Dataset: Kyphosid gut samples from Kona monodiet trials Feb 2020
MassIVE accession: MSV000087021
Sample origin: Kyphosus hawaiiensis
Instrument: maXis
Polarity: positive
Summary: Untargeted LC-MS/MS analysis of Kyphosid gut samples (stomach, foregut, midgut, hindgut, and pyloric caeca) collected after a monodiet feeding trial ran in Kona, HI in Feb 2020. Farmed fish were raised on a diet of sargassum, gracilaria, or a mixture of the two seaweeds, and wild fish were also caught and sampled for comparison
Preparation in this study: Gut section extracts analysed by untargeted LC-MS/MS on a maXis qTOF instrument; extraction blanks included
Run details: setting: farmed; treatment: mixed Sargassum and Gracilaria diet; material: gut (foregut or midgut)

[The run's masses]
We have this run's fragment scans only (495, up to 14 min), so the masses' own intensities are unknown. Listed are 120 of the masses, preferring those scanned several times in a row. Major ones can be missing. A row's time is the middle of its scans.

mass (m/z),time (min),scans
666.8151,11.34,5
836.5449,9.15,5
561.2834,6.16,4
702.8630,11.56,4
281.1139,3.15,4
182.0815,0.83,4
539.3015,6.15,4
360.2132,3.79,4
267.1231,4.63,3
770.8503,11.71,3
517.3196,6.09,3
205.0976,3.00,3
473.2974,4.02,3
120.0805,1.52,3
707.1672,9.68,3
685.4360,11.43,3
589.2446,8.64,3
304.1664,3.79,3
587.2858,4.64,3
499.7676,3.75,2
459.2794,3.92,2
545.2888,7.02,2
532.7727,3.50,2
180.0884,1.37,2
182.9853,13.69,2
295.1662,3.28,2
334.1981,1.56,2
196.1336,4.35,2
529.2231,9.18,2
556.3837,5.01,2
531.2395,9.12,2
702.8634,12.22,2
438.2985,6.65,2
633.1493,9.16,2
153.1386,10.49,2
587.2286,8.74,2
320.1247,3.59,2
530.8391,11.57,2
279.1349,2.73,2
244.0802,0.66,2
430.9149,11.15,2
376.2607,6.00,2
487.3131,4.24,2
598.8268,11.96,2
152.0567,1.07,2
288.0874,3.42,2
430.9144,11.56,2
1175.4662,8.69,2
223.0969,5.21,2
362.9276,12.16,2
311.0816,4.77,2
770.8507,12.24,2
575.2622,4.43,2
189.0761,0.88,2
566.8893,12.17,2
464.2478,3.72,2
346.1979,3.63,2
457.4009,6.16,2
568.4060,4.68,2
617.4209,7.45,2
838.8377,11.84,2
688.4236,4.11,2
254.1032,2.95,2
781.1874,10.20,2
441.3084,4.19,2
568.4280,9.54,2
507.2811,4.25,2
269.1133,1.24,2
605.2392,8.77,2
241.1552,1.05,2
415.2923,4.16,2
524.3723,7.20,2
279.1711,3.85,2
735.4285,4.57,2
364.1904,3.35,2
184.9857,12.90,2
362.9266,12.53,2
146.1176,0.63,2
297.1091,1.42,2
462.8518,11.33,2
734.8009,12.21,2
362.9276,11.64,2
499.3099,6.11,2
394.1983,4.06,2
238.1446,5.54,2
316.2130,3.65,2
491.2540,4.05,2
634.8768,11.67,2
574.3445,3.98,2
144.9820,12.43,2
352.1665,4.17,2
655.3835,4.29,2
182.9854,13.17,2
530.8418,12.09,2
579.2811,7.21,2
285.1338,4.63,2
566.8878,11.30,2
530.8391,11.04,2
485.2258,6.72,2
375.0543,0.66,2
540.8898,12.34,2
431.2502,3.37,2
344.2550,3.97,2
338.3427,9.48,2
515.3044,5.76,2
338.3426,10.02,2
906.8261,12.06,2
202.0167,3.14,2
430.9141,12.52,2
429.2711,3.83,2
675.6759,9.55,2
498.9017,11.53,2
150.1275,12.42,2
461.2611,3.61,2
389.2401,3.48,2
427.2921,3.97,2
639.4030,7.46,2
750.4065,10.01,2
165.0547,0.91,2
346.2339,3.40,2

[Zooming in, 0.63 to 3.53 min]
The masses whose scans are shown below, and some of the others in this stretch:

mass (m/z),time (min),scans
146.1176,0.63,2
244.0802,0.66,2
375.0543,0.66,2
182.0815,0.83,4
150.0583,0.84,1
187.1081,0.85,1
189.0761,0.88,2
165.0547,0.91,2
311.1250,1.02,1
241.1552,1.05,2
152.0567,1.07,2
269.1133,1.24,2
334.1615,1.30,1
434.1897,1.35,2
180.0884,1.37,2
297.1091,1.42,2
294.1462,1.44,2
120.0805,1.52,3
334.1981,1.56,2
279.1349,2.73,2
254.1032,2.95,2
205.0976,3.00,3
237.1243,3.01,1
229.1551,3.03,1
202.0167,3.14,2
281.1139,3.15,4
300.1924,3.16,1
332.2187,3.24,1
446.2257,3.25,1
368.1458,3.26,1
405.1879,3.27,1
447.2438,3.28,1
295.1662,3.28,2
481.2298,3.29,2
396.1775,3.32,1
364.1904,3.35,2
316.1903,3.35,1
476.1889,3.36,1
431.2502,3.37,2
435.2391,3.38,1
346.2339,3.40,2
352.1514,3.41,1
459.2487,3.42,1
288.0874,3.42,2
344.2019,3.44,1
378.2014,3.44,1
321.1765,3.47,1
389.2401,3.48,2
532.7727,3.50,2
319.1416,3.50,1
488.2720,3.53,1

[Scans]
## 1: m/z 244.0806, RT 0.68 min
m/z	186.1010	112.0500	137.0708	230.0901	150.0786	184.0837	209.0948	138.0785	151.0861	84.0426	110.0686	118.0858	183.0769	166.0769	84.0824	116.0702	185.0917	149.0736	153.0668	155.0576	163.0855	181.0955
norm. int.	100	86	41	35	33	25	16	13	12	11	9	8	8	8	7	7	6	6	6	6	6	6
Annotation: Small ions: 151.0861 C8H11N2O+, 137.0708 C7H9N2O+, 118.0858 C5H12NO2+, 116.0702 C5H10NO2+, 112.0500 C4H6N3O+.

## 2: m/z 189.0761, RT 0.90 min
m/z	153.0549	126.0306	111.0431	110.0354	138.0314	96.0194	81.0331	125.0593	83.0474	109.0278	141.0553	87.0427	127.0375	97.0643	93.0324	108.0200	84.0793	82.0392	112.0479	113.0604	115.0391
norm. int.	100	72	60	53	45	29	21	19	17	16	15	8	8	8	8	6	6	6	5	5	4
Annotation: Likely formula C8H12O5 ([M+H]+, ion C8H13O5+).
Chance of each structure for C8H12O5 [M+H]+: 0.12 COC1=C(OC)C(O)(CO)CC1=O (in silico) | 0.06 4-deoxygadusol, COC1=C(O)CC(O)(CO)CC1=O | 0.04 COC1=C(O)C(=O)CC1C(O)CO | 0.78 something else
Assigned peaks: m/z 81.0331 C5H5O+ | m/z 93.0324 C6H5O+ | m/z 96.0194 C5H4O2+• | m/z 97.0643 C6H9O+ (C2H4O4 lost) | m/z 109.0278 C6H5O2+ | m/z 110.0354 C6H6O2+• | m/z 111.0431 C6H7O2+ (C2H6O3 lost) | m/z 115.0391 C5H7O3+ (C3H6O2 lost) | m/z 125.0593 C7H9O2+ (CH2O2 + H2O lost) | m/z 126.0306 C6H6O3+• | m/z 138.0314 C7H6O3+• | m/z 153.0549 C8H9O3+ (2 H2O lost)

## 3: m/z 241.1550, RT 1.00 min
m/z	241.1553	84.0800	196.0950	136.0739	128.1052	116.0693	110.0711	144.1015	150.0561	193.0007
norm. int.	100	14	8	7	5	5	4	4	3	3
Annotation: The ion is C12H21N2O3+. This scan alone may not settle the call.

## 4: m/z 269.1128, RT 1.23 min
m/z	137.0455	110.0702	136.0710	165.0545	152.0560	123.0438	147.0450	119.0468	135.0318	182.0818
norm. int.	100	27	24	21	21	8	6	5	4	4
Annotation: The ion is C12H17N2O5+. This scan alone may not settle the call.

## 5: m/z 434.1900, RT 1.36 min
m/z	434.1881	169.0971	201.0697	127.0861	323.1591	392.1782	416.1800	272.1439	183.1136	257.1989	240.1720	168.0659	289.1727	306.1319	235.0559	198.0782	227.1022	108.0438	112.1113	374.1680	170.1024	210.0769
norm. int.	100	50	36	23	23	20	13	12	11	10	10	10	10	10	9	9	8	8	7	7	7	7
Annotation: Likely formula C17H31N5O4S2 ([M+H]+, ion C17H32N5O4S2+). This scan alone may not settle the call.
Assigned peaks: m/z 108.0438 C6H6NO+ | m/z 112.1113 C7H14N+ | m/z 127.0861 C6H11N2O+ | m/z 168.0659 C8H10NO3+ | m/z 169.0971 C8H13N2O2+ | m/z 198.0782 C6H16NO4S+ | m/z 210.0769 C11H8N5+ | m/z 227.1022 C10H15N2O4+ | m/z 392.1782 C15H30N5O3S2+ (C2H2O lost) | m/z 434.1881 precursor

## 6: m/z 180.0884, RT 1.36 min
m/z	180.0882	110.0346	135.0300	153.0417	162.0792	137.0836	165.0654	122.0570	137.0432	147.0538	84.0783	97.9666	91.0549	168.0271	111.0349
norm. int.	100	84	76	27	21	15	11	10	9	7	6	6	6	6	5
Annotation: Ion formula probably C7H10N5O+. The call may need more than this one scan.
Chance of each structure for C7H9N5O [M+H]+: 0.37 CN(C)c1nc2nc[nH]c2c(=O)[nH]1 | 0.63 something else
Assigned peaks: m/z 110.0346 C4H4N3O+ (C3H6N2 lost) | m/z 135.0300 C5H3N4O+ (C2H7N lost) | m/z 180.0882 precursor

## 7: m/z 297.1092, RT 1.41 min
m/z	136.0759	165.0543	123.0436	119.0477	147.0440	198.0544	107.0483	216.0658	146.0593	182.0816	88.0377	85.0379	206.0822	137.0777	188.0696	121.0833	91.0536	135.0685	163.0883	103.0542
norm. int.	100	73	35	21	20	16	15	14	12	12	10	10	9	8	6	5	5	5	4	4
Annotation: Likely Aspartyltyrosine, NC(CC(=O)O)C(=O)NC(Cc1ccc(O)cc1)C(=O)O or a close isomer (C13H16N2O6, [M+H]+). Likely class: Carboxylic acids and derivatives.
Assigned peaks: m/z 91.0536 C7H7+ | m/z 103.0542 C8H7+ | m/z 107.0483 C7H7O+ | m/z 123.0436 C7H7O2+ | m/z 136.0759 C8H10NO+ | m/z 146.0593 C9H8NO+ | m/z 147.0440 C9H7O2+ | m/z 165.0543 C9H9O3+ | m/z 188.0696 C11H10NO2+ | m/z 198.0544 C12H8NO2+

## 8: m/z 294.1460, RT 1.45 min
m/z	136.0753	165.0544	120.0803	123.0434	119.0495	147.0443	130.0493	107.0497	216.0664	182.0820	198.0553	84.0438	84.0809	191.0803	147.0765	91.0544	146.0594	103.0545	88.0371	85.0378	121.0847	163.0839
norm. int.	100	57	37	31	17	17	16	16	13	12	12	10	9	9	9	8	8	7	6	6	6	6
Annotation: Ion formula probably C14H20N3O4+. Likely class: Carboxylic acids and derivatives.
Assigned peaks: m/z 84.0438 C4H6NO+ | m/z 84.0809 C5H10N+ | m/z 91.0544 C7H7+ | m/z 103.0545 C8H7+ | m/z 107.0497 C7H7O+ | m/z 119.0495 C8H7O+ | m/z 120.0803 C8H10N+ | m/z 123.0434 C7H7O2+ | m/z 130.0493 C5H8NO3+ | m/z 136.0753 C8H10NO+ | m/z 146.0594 C9H8NO+ | m/z 147.0443 C9H7O2+ | m/z 147.0765 C5H11N2O3+ | m/z 165.0544 C9H9O3+ | m/z 191.0803 C10H11N2O2+

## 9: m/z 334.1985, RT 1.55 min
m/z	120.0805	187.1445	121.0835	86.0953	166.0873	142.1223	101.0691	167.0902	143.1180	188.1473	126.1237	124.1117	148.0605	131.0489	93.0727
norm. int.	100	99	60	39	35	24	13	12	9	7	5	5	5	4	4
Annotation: Ion formula probably C14H28N3O6+. The call may need more than this one scan.
Chance of each structure for C14H27N3O6 [M+H]+: 0.11 Thr-Leu-Thr, CC(C)CC(NC(=O)C(N)C(C)O)C(=O)NC(C(=O)O)C(C)O | 0.06 Thr-Ile-Thr, CCC(C)C(NC(=O)C(N)C(C)O)C(=O)NC(C(=O)O)C(C)O | 0.83 something else
Assigned peaks: m/z 86.0953 C5H12N+ | m/z 120.0805 C8H10N+ | m/z 124.1117 C8H14N+ | m/z 131.0489 C9H7O+ | m/z 142.1223 C8H16NO+ | m/z 143.1180 C7H15N2O+ | m/z 148.0605 C5H10NO4+

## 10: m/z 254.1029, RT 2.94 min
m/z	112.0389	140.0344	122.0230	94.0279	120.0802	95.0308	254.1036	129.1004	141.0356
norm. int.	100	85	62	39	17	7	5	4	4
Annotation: Likely formula C12H15NO5 ([M+H]+, ion C12H16NO5+).
Assigned peaks: m/z 94.0279 C5H4NO+ | m/z 112.0389 C5H6NO2+ | m/z 120.0802 C8H10N+ | m/z 122.0230 C6H4NO2+ | m/z 140.0344 C6H6NO3+ | m/z 254.1036 precursor

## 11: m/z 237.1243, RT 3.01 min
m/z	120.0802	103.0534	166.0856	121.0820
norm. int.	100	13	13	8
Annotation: Likely formula C12H16N2O3 ([M+H]+, ion C12H17N2O3+). Likely class: Carboxylic acids and derivatives.
Assigned peaks: m/z 103.0534 C8H7+ | m/z 120.0802 C8H10N+ | m/z 166.0856 C9H12NO2+ (C3H5NO lost)

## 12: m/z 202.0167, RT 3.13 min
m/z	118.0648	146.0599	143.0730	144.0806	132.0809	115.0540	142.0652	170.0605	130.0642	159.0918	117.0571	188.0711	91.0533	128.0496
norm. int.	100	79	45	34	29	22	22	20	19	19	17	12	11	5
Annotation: No confident match or formula.

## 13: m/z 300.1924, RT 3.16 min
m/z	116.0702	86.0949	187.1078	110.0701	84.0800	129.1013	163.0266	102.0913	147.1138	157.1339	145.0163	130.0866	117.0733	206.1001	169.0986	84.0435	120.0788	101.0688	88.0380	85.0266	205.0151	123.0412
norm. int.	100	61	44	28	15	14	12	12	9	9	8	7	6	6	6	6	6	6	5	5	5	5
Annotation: Ion formula probably C14H26N3O4+.
Chance of each structure for C14H25N3O4 [M+H]+: 0.29 Leu-Ala-Pro, CC(C)CC(N)C(=O)NC(C)C(=O)N1CCCC1C(=O)O | 0.13 Ile-Ala-Pro, CCC(C)C(N)C(=O)NC(C)C(=O)N1CCCC1C(=O)O | 0.08 Ala-Ile-Pro, CCC(C)C(NC(=O)C(C)N)C(=O)N1CCCC1C(=O)O | 0.06 Ala-Leu-Pro, CC(C)CC(NC(=O)C(C)N)C(=O)N1CCCC1C(=O)O | 0.44 something else
Assigned peaks: m/z 84.0435 C4H6NO+ | m/z 84.0800 C5H10N+ | m/z 102.0913 C5H12NO+ | m/z 110.0701 C5H8N3+ | m/z 116.0702 C5H10NO2+ | m/z 129.1013 C6H13N2O+ | m/z 130.0866 C6H12NO2+ | m/z 157.1339 C8H17N2O+ | m/z 163.0266 C8H5NO3+• | m/z 187.1078 C8H15N2O3+

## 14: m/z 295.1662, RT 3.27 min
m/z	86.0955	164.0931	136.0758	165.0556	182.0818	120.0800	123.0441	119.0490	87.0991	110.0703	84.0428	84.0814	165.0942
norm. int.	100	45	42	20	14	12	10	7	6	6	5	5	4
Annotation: Tentatively H-Leu-Tyr-OH, CC(C)CC(N)C(=O)NC(Cc1ccc(O)cc1)C(=O)O or a related isomer (C15H22N2O4, [M+H]+). Likely class: Carboxylic acids and derivatives.
Assigned peaks: m/z 84.0814 C5H10N+ | m/z 86.0955 C5H12N+ | m/z 119.0490 C8H7O+ | m/z 120.0800 C8H10N+ | m/z 123.0441 C7H7O2+ | m/z 136.0758 C8H10NO+ | m/z 164.0931 C9H12N2O+•

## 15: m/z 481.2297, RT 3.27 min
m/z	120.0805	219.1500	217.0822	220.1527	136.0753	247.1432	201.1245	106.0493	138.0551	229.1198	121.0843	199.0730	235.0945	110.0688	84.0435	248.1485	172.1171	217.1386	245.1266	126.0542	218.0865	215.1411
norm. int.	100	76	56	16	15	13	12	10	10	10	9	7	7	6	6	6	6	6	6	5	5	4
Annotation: The ion is C22H33N4O8+. Likely class: Polypeptides.
Assigned peaks: m/z 84.0435 C4H6NO+ | m/z 106.0493 C3H8NO3+ | m/z 120.0805 C8H10N+ | m/z 126.0542 C6H8NO2+ | m/z 136.0753 C8H10NO+ | m/z 138.0551 C7H8NO2+ | m/z 201.1245 C12H15N3+• | m/z 245.1266 C14H17N2O2+ | m/z 247.1432 C14H19N2O2+

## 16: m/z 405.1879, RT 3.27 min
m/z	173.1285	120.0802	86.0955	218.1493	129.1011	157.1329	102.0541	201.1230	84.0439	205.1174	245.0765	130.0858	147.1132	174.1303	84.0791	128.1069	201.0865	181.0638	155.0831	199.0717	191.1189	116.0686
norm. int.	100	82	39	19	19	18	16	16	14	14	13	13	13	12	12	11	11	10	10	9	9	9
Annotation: Small ions: 157.1329 C8H17N2O+, 130.0858 C6H12NO2+, 128.1069 C7H14NO+, 120.0802 C8H10N+, 102.0541 C4H8NO2+, 86.0955 C5H12N+, 84.0439 C4H6NO+.

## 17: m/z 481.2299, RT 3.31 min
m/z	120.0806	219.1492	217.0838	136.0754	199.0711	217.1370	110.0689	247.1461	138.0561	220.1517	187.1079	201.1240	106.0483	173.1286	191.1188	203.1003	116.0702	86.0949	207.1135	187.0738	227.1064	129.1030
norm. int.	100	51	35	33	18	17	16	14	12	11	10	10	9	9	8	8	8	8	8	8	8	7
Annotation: Likely formula C22H32N4O8 ([M+H]+, ion C22H33N4O8+). Likely class: Polypeptides. This scan alone may not settle the call.
Chance of each structure for C22H32N4O8 [M+H]+: 0.15 CC(C)C(NC(=O)C(N)Cc1ccccc1)C(=O)NC(CCC(=O)O)C(=O)NC(CO)C(=O)O (in silico) | 0.85 something else
Assigned peaks: m/z 116.0702 C5H10NO2+ | m/z 120.0806 C8H10N+ | m/z 136.0754 C8H10NO+ | m/z 173.1286 C8H17N2O2+ | m/z 187.0738 C12H11O2+ | m/z 187.1079 C8H15N2O3+ | m/z 199.0711 C8H11N2O4+ | m/z 217.0838 C11H11N3O2+• | m/z 219.1492 C13H19N2O+ | m/z 227.1064 C15H15O2+ | m/z 247.1461 C19H19+

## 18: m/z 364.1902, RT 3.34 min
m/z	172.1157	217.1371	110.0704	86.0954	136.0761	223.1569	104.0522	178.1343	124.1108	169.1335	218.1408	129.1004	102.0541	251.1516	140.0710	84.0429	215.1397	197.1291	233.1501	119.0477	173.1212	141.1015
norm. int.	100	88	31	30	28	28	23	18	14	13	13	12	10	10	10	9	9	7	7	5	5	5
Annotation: Small ions: 169.1335 C9H17N2O+, 110.0704 C5H8N3+, 102.0541 C4H8NO2+, 86.0954 C5H12N+.

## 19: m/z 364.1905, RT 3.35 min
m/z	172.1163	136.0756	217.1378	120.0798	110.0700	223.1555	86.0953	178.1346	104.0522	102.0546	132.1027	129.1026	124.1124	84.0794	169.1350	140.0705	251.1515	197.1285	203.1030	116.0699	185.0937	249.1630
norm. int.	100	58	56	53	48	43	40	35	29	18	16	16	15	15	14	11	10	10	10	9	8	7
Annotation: Small ions: 140.0705 C7H10NO2+, 136.0756 C8H10NO+, 120.0798 C8H10N+, 116.0699 C5H10NO2+, 102.0546 C4H8NO2+.

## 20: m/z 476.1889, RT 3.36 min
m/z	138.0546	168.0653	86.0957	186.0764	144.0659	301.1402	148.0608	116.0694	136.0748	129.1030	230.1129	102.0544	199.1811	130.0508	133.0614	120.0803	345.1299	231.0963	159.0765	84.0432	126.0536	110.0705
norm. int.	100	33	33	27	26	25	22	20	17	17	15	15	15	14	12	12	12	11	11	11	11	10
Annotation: Likely (anNAM)-Ae, CC(=O)NC1C2OCC(O2)C(O)C1OC(C)C(=O)NC(C)C(=O)NC(CCC(=O)O)C(=O)O or a close isomer (C19H29N3O11, [M+H]+).
Chance of each structure for C19H29N3O11 [M+H]+: 0.32 (anNAM)-Ae, CC(=O)NC1C2OCC(O2)C(O)C1OC(C)C(=O)NC(C)C(=O)NC(CCC(=O)O)C(=O)O | 0.68 something else
Assigned peaks: m/z 84.0432 C4H6NO+ | m/z 86.0957 C5H12N+ | m/z 102.0544 C4H8NO2+ | m/z 110.0705 C5H8N3+ | m/z 116.0694 C5H10NO2+ | m/z 120.0803 C8H10N+ | m/z 126.0536 C6H8NO2+ | m/z 136.0748 C8H10NO+ | m/z 138.0546 C7H8NO2+ | m/z 144.0659 C6H10NO3+ | m/z 148.0608 C5H10NO4+ | m/z 159.0765 C6H11N2O3+ | m/z 168.0653 C8H10NO3+ | m/z 186.0764 C8H12NO4+ | m/z 230.1129 C9H16N3O4+ | m/z 231.0963 C9H15N2O5+ | m/z 301.1402 C16H19N3O3+• | m/z 345.1299 C17H19N3O5+•

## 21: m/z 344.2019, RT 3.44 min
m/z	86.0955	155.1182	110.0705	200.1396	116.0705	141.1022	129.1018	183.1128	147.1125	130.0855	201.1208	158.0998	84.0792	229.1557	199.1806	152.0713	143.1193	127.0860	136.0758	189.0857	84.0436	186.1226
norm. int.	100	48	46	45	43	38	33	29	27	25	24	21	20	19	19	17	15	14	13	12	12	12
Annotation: Small ions: 147.1125 C6H15N2O2+, 141.1022 C7H13N2O+, 136.0758 C8H10NO+, 129.1018 C6H13N2O+, 127.0860 C6H11N2O+, 116.0705 C5H10NO2+, 110.0705 C5H8N3+, 86.0955 C5H12N+, 84.0436 C4H6NO+.

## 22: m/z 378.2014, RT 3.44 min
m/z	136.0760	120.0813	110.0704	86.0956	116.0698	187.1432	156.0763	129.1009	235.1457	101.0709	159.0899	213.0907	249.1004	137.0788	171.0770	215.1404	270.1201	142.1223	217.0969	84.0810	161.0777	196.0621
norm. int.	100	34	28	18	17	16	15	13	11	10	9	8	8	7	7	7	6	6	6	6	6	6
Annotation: Small ions: 156.0763 C6H10N3O2+, 142.1223 C8H16NO+, 116.0698 C5H10NO2+, 110.0704 C5H8N3+, 101.0709 C4H9N2O+, 86.0956 C5H12N+, 84.0810 C5H10N+.

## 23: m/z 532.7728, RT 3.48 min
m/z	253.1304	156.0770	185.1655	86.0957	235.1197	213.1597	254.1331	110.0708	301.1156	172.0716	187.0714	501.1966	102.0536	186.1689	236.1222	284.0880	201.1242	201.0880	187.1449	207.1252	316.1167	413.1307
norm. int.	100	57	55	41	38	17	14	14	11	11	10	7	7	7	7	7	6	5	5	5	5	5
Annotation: Small ions: 110.0708 C5H8N3+, 86.0957 C5H12N+.

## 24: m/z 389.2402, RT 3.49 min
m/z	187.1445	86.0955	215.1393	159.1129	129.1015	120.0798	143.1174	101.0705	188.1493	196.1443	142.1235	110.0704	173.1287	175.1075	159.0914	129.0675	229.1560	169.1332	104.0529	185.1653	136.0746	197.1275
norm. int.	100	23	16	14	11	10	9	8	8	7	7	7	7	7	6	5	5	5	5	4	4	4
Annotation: Likely formula C17H32N4O6 ([M+H]+, ion C17H33N4O6+).

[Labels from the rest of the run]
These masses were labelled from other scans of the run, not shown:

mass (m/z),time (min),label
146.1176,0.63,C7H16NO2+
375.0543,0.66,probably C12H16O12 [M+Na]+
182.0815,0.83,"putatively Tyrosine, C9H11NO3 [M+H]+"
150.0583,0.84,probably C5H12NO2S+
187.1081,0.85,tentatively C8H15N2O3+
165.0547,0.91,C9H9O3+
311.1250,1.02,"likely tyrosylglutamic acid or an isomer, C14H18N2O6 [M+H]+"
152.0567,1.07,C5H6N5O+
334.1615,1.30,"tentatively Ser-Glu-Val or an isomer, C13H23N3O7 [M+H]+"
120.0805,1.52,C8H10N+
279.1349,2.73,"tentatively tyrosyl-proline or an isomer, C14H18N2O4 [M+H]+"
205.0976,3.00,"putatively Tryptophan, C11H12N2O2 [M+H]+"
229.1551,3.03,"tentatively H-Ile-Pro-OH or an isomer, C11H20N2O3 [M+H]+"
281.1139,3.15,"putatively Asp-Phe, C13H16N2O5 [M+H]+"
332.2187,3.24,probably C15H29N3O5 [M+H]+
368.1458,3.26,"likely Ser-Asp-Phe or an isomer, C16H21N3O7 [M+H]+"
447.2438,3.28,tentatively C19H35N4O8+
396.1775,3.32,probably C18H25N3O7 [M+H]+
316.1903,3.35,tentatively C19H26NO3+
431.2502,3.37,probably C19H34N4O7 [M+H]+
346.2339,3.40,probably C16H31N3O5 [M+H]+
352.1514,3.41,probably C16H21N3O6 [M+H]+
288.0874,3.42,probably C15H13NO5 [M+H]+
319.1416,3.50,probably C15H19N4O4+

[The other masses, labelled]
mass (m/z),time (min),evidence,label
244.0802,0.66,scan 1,not assigned
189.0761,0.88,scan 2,probably C8H12O5 [M+H]+
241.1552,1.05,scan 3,probably C12H21N2O3+
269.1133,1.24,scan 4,probably C12H17N2O5+
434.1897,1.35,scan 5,probably C17H31N5O4S2 [M+H]+
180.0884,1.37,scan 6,tentatively C7H10N5O+
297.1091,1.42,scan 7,"likely Aspartyltyrosine or an isomer, C13H16N2O6 [M+H]+"
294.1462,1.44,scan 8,tentatively C14H20N3O4+
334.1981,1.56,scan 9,tentatively C14H28N3O6+
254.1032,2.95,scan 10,probably C12H15NO5 [M+H]+
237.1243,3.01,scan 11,probably C12H16N2O3 [M+H]+
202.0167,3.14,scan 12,not assigned
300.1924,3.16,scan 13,tentatively C14H26N3O4+
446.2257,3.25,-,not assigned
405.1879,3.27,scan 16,not assigned
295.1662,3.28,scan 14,"tentatively H-Leu-Tyr-OH or an isomer, C15H22N2O4 [M+H]+"
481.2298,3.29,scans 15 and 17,probably C22H32N4O8 [M+H]+
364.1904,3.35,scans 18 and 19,not assigned
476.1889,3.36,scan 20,"likely (anNAM)-Ae or an isomer, C19H29N3O11 [M+H]+"
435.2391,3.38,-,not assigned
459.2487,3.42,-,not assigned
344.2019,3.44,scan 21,not assigned
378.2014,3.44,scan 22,not assigned
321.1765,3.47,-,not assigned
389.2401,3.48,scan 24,probably C17H32N4O6 [M+H]+
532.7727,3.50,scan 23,not assigned
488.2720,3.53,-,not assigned